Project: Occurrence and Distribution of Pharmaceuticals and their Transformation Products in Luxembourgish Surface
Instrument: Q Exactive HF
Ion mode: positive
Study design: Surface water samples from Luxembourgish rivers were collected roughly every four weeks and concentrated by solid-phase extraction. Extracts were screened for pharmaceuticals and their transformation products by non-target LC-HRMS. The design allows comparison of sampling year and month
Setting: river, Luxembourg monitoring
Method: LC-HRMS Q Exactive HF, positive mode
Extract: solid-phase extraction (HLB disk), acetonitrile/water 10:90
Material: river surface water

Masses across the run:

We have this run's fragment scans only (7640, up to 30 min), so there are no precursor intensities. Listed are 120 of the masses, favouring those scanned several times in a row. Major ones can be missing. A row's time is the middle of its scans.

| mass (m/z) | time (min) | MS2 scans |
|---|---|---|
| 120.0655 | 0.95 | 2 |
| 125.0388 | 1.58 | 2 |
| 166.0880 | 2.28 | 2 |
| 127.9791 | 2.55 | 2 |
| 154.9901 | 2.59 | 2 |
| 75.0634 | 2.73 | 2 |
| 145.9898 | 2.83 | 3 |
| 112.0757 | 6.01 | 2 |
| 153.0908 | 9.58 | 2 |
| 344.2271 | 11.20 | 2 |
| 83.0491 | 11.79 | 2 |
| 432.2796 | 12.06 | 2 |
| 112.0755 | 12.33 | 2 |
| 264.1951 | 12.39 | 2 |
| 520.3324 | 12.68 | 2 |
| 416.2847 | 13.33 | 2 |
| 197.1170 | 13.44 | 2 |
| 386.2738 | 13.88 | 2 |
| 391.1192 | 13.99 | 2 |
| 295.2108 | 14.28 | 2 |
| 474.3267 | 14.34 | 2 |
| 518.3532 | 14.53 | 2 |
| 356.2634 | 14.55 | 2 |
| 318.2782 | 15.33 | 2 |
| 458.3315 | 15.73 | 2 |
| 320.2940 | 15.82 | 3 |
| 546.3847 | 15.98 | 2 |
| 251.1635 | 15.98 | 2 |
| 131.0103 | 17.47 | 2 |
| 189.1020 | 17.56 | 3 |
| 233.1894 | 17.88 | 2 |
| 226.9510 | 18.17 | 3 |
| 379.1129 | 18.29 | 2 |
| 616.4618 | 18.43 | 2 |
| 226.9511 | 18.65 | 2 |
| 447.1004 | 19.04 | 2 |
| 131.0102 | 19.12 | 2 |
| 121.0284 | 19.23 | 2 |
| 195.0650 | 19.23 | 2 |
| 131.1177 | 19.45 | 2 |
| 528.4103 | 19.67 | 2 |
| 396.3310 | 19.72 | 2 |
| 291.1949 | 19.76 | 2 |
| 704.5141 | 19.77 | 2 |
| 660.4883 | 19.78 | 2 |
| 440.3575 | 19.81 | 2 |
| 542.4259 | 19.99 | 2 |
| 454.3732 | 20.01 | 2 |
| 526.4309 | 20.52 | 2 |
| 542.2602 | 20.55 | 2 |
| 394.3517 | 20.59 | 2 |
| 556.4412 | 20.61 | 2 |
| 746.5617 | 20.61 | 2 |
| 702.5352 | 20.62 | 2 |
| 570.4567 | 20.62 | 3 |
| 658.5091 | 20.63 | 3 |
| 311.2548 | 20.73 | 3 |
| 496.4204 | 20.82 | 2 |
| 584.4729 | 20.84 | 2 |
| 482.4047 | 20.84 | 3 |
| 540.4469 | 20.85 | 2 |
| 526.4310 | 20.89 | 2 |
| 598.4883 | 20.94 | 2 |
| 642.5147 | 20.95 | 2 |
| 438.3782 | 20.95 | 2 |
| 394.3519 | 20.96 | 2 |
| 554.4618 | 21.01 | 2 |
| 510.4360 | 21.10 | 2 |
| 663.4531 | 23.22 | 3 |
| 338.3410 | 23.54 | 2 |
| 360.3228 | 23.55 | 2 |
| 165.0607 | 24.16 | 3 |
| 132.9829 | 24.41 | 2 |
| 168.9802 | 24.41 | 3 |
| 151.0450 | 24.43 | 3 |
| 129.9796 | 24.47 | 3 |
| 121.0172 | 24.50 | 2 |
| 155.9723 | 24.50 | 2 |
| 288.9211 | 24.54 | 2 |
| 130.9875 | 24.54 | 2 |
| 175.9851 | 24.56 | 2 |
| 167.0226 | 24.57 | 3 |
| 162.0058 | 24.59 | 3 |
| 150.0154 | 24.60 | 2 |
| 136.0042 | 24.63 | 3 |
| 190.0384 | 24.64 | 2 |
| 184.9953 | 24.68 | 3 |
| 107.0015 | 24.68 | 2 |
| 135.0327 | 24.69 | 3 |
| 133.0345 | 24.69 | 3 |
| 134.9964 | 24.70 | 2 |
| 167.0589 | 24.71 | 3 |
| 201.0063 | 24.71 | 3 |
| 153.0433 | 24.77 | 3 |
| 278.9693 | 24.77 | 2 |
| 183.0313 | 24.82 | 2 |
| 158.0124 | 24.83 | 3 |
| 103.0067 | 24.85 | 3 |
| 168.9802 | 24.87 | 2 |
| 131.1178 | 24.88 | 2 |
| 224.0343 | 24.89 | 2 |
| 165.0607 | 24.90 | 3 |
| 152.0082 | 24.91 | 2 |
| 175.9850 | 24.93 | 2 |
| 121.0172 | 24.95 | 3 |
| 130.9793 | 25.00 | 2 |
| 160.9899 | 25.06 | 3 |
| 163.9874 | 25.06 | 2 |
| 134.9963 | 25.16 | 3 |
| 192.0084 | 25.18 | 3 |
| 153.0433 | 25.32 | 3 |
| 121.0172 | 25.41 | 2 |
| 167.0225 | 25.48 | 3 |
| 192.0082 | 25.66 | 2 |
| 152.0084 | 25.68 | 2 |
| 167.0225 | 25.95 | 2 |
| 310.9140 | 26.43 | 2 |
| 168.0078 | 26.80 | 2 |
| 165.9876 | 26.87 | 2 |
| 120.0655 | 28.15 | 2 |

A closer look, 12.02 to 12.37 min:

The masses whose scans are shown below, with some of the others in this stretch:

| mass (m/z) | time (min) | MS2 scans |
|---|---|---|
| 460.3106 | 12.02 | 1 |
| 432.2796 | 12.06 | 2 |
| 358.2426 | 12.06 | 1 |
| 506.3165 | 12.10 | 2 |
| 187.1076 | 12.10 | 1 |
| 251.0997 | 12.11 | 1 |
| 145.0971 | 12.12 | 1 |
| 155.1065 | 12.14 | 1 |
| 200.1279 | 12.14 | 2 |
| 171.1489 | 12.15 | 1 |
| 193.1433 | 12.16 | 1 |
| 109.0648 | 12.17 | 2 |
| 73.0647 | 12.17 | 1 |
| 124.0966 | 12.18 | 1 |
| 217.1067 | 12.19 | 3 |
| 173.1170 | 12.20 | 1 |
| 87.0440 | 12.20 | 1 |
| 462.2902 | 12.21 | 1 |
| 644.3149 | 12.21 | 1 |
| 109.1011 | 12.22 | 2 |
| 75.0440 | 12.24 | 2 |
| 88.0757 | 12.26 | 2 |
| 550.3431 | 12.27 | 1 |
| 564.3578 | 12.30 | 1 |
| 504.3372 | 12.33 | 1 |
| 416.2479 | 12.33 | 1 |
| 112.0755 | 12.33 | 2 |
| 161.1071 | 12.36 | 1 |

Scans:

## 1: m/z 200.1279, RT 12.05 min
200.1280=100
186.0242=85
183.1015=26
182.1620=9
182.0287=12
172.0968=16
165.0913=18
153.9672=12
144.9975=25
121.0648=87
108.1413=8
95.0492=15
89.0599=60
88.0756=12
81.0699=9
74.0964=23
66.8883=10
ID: Composition C10H18NO3+; not identified further. Confidence 0.99. Class: Phenol ethers.
Fragment ions:
81.0699 = C6H9+
89.0599 = C4H9O2+
95.0492 = C6H7O+
121.0648 = C8H9O+
165.0913 = C10H13O2+
172.0968 = C8H14NO3+
183.1015 = C10H15O3+
200.1280 = C10H18NO3+ (precursor)

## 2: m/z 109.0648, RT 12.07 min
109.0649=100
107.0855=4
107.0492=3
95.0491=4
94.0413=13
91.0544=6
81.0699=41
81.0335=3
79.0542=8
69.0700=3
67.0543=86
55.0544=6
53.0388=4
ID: Composition C7H9O+; not identified further. Confidence 1.00.
Fragment ions:
53.0388 = C4H5+
55.0544 = C4H7+
67.0543 = C5H7+
79.0542 = C6H7+
81.0699 = C6H9+
91.0544 = C7H7+
94.0413 = C6H6O+•
95.0491 = C6H7O+
109.0649 = C7H9O+ (precursor)

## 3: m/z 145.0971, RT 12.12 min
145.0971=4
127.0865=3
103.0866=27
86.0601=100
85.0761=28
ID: Composition C6H13N2O2+; not identified further. Possibly formed in the source. Confidence 1.00.
Fragment ions:
85.0761 = C4H9N2+
86.0601 = C4H8NO+
103.0866 = C4H11N2O+
145.0971 = C6H13N2O2+ (precursor)

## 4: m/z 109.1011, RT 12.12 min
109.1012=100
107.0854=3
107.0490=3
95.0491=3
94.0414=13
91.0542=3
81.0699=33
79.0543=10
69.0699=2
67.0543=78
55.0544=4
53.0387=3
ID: Composition C8H13+; not identified further. Confidence 1.00.
Fragment ions:
55.0544 = C4H7+
67.0543 = C5H7+
79.0543 = C6H7+
81.0699 = C6H9+
109.1012 = C8H13+ (precursor)

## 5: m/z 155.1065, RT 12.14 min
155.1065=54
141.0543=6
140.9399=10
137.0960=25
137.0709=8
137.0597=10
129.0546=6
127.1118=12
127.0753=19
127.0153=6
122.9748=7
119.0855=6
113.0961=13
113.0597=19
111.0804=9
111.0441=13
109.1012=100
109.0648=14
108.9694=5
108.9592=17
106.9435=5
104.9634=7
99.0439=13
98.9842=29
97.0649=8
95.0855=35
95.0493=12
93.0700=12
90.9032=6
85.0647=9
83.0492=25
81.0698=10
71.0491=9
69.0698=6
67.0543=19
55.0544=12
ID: Composition C9H15O2+; not identified further. Confidence 1.00.
Fragment ions:
55.0544 = C4H7+
67.0543 = C5H7+
69.0698 = C5H9+
71.0491 = C4H7O+
81.0698 = C6H9+
83.0492 = C5H7O+
85.0647 = C5H9O+
93.0700 = C7H9+
95.0493 = C6H7O+
95.0855 = C7H11+
97.0649 = C6H9O+
99.0439 = C5H7O2+
109.0648 = C7H9O+
109.1012 = C8H13+
111.0441 = C6H7O2+
111.0804 = C7H11O+
113.0597 = C6H9O2+
113.0961 = C7H13O+
119.0855 = C9H11+
127.0753 = C7H11O2+
127.1118 = C8H15O+
137.0960 = C9H13O+
155.1065 = C9H15O2+ (precursor)

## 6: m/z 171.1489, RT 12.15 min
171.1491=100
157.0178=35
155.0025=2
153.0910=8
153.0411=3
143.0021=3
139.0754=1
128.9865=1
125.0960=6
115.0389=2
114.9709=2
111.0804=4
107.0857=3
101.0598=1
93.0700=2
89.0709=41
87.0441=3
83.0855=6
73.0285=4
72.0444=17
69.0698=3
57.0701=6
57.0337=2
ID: [M+H]+ of C9H18N2O; a weak lead is 3-Cyclohexyl-1,1-dimethylurea, CN(C)C(=O)NC1CCCCC1 or something close to it. Confidence 0.57.
Fragment ions:
57.0337 = C3H5O+
57.0701 = C4H9+
69.0698 = C5H9+
72.0444 = C3H6NO+
83.0855 = C6H11+
89.0709 = C3H9N2O+
93.0700 = C7H9+
107.0857 = C8H11+
111.0804 = C7H11O+
125.0960 = C8H13O+
171.1491 = C9H19N2O+ (precursor)
Ranked candidates for C9H18N2O [M+H]+:
3-Cyclohexyl-1,1-dimethylurea, CN(C)C(=O)NC1CCCCC1: 0.29
something else: 0.71

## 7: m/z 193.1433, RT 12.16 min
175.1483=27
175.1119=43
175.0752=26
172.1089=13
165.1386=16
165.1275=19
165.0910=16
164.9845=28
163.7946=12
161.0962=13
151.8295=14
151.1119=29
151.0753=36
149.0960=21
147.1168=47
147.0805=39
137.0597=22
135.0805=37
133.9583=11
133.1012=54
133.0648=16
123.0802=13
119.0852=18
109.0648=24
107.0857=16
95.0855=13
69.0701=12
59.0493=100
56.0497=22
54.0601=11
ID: Composition C9H21O4+; not identified further. This scan alone may not settle the call.

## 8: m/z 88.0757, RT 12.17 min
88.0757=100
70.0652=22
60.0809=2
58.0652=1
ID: C4H10NO+; most likely C4H9NO as [M+H]+. No structure assigned. Confidence 0.91.
Fragment ions:
60.0809 = C3H10N+
70.0652 = C4H8N+
88.0757 = C4H10NO+ (precursor)
Ranked candidates for C4H9NO [M+H]+:
3-ethylaziridin-2-ol, CCC1NC1O: 0.28
2-aminobut-3-en-2-ol, C=CC(C)(N)O: 0.11
3-amino-2-methylprop-2-en-1-ol, CC(=CN)CO: 0.09
2-(1-Aziridinyl)ethanol, OCCN1CC1: 0.06
something else: 0.46

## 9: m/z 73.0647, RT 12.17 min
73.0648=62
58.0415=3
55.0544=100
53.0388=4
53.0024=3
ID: C4H9O+; most likely C4H8O as [M+H]+. No structure assigned. Confidence 0.95. Class: Organooxygen compounds.
Fragment ions:
55.0544 = C4H7+
73.0648 = C4H9O+ (precursor)
Ranked candidates for C4H8O [M+H]+:
Butanone, CCC(C)=O: 0.47
2-methylpropanal, CC(C)C=O: 0.11
something else: 0.42

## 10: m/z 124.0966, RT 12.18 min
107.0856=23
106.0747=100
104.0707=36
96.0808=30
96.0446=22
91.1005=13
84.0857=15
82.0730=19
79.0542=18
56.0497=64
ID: No annotation.

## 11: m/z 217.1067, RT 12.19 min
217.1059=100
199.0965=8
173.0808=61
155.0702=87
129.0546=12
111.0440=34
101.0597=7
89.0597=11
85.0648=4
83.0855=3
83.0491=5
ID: [M+H]+ of C10H16O5; a weak lead is Lactone G (AA-DEG), O=C1CCCCC(=O)OCCOCCO1 or something close to it. Confidence 0.62.
Fragment ions:
83.0491 = C5H7O+
85.0648 = C5H9O+
89.0597 = C4H9O2+
101.0597 = C5H9O2+
111.0440 = C6H7O2+
129.0546 = C6H9O3+
155.0702 = C8H11O3+
173.0808 = C8H13O4+
199.0965 = C10H15O4+
217.1059 = C10H17O5+ (precursor)
Ranked candidates for C10H16O5 [M+H]+:
Lactone G (AA-DEG), O=C1CCCCC(=O)OCCOCCO1: 0.48
something else: 0.52

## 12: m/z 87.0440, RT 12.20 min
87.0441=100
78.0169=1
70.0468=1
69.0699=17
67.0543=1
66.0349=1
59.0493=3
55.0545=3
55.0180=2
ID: Tentative composition C4H7O2+. Possibly formed in the source.

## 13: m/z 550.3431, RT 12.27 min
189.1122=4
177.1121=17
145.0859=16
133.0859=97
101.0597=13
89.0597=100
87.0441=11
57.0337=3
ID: [M+NH4]+ of C23H48O13; a weak lead is OCCOCCOCCOCC(COCCOCCO)(COCCOCCO)COCCOCCO or something close to it. Confidence 0.52.
Fragment ions:
87.0441 = C4H7O2+
89.0597 = C4H9O2+
101.0597 = C5H9O2+
133.0859 = C6H13O3+
145.0859 = C7H13O3+
177.1121 = C8H17O4+

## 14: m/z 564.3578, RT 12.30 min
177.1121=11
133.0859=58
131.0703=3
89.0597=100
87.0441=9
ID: Level 3: C24H50O13 | [M+NH4]+ | dodecaethylene glycol or isomer | OCCOCCOCCOCCOCCOCCOCCOCCOCCOCCOCCOCCO.
Fragment ions:
87.0441 = C4H7O2+
89.0597 = C4H9O2+
131.0703 = C6H11O3+
133.0859 = C6H13O3+
177.1121 = C8H17O4+

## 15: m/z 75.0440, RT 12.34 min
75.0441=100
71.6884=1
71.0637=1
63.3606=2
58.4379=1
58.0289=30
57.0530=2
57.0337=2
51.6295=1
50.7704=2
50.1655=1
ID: C3H7O2+; most likely C3H6O2 as [M+H]+. No structure assigned.

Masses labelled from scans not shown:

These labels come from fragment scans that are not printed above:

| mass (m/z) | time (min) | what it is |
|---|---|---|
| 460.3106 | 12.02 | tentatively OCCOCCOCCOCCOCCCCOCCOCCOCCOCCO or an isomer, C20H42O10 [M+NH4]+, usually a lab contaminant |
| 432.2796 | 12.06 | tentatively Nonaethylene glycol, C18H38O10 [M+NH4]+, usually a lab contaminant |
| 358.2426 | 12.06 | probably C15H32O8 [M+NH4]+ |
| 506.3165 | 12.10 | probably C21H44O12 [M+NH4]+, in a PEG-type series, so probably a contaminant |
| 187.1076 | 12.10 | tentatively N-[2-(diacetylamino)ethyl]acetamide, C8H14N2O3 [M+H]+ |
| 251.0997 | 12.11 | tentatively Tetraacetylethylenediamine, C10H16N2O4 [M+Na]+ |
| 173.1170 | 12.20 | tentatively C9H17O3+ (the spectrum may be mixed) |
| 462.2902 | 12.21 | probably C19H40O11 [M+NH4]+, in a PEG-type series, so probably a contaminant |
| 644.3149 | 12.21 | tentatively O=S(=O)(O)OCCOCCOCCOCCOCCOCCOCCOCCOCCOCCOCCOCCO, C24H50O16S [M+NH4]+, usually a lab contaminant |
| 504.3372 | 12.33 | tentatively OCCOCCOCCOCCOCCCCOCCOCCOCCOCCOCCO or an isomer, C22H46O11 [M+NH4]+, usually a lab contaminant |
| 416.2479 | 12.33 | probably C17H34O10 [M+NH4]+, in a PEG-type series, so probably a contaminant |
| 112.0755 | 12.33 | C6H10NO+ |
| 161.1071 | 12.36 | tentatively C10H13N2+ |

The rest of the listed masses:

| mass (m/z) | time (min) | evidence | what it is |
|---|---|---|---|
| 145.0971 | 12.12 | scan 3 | C6H13N2O2+ |
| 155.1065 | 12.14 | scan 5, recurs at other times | C9H15O2+ (perhaps background, or a peak's tail) |
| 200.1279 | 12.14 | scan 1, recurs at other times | C10H18NO3+ (perhaps background, or a peak's tail) |
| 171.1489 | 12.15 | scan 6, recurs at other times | tentatively 3-Cyclohexyl-1,1-dimethylurea or an isomer, C9H18N2O [M+H]+ (perhaps background, or a peak's tail) |
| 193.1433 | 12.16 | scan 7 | probably C9H21O4+ |
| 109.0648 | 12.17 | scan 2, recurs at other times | C7H9O+ (perhaps background, or a peak's tail) |
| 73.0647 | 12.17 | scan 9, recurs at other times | probably C4H8O [M+H]+ (perhaps background, or a peak's tail) |
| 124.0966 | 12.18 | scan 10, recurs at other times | unassigned (perhaps background, or a peak's tail) |
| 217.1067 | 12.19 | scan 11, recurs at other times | tentatively Lactone G (AA-DEG) or an isomer, C10H16O5 [M+H]+, usually a lab contaminant (perhaps background, or a peak's tail) |
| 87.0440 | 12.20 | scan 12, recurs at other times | tentatively C4H7O2+ (perhaps background, or a peak's tail) |
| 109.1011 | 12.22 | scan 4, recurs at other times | C8H13+ (perhaps background, or a peak's tail) |
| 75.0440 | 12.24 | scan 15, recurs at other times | probably C3H6O2 [M+H]+ (perhaps background, or a peak's tail) |
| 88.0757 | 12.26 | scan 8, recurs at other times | probably C4H9NO [M+H]+ (perhaps background, or a peak's tail) |
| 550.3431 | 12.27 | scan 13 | tentatively OCCOCCOCCOCC(COCCOCCO)(COCCOCCO)COCCOCCO or an isomer, C23H48O13 [M+NH4]+, usually a lab contaminant |
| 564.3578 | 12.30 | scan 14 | tentatively dodecaethylene glycol or an isomer, C24H50O13 [M+NH4]+, usually a lab contaminant |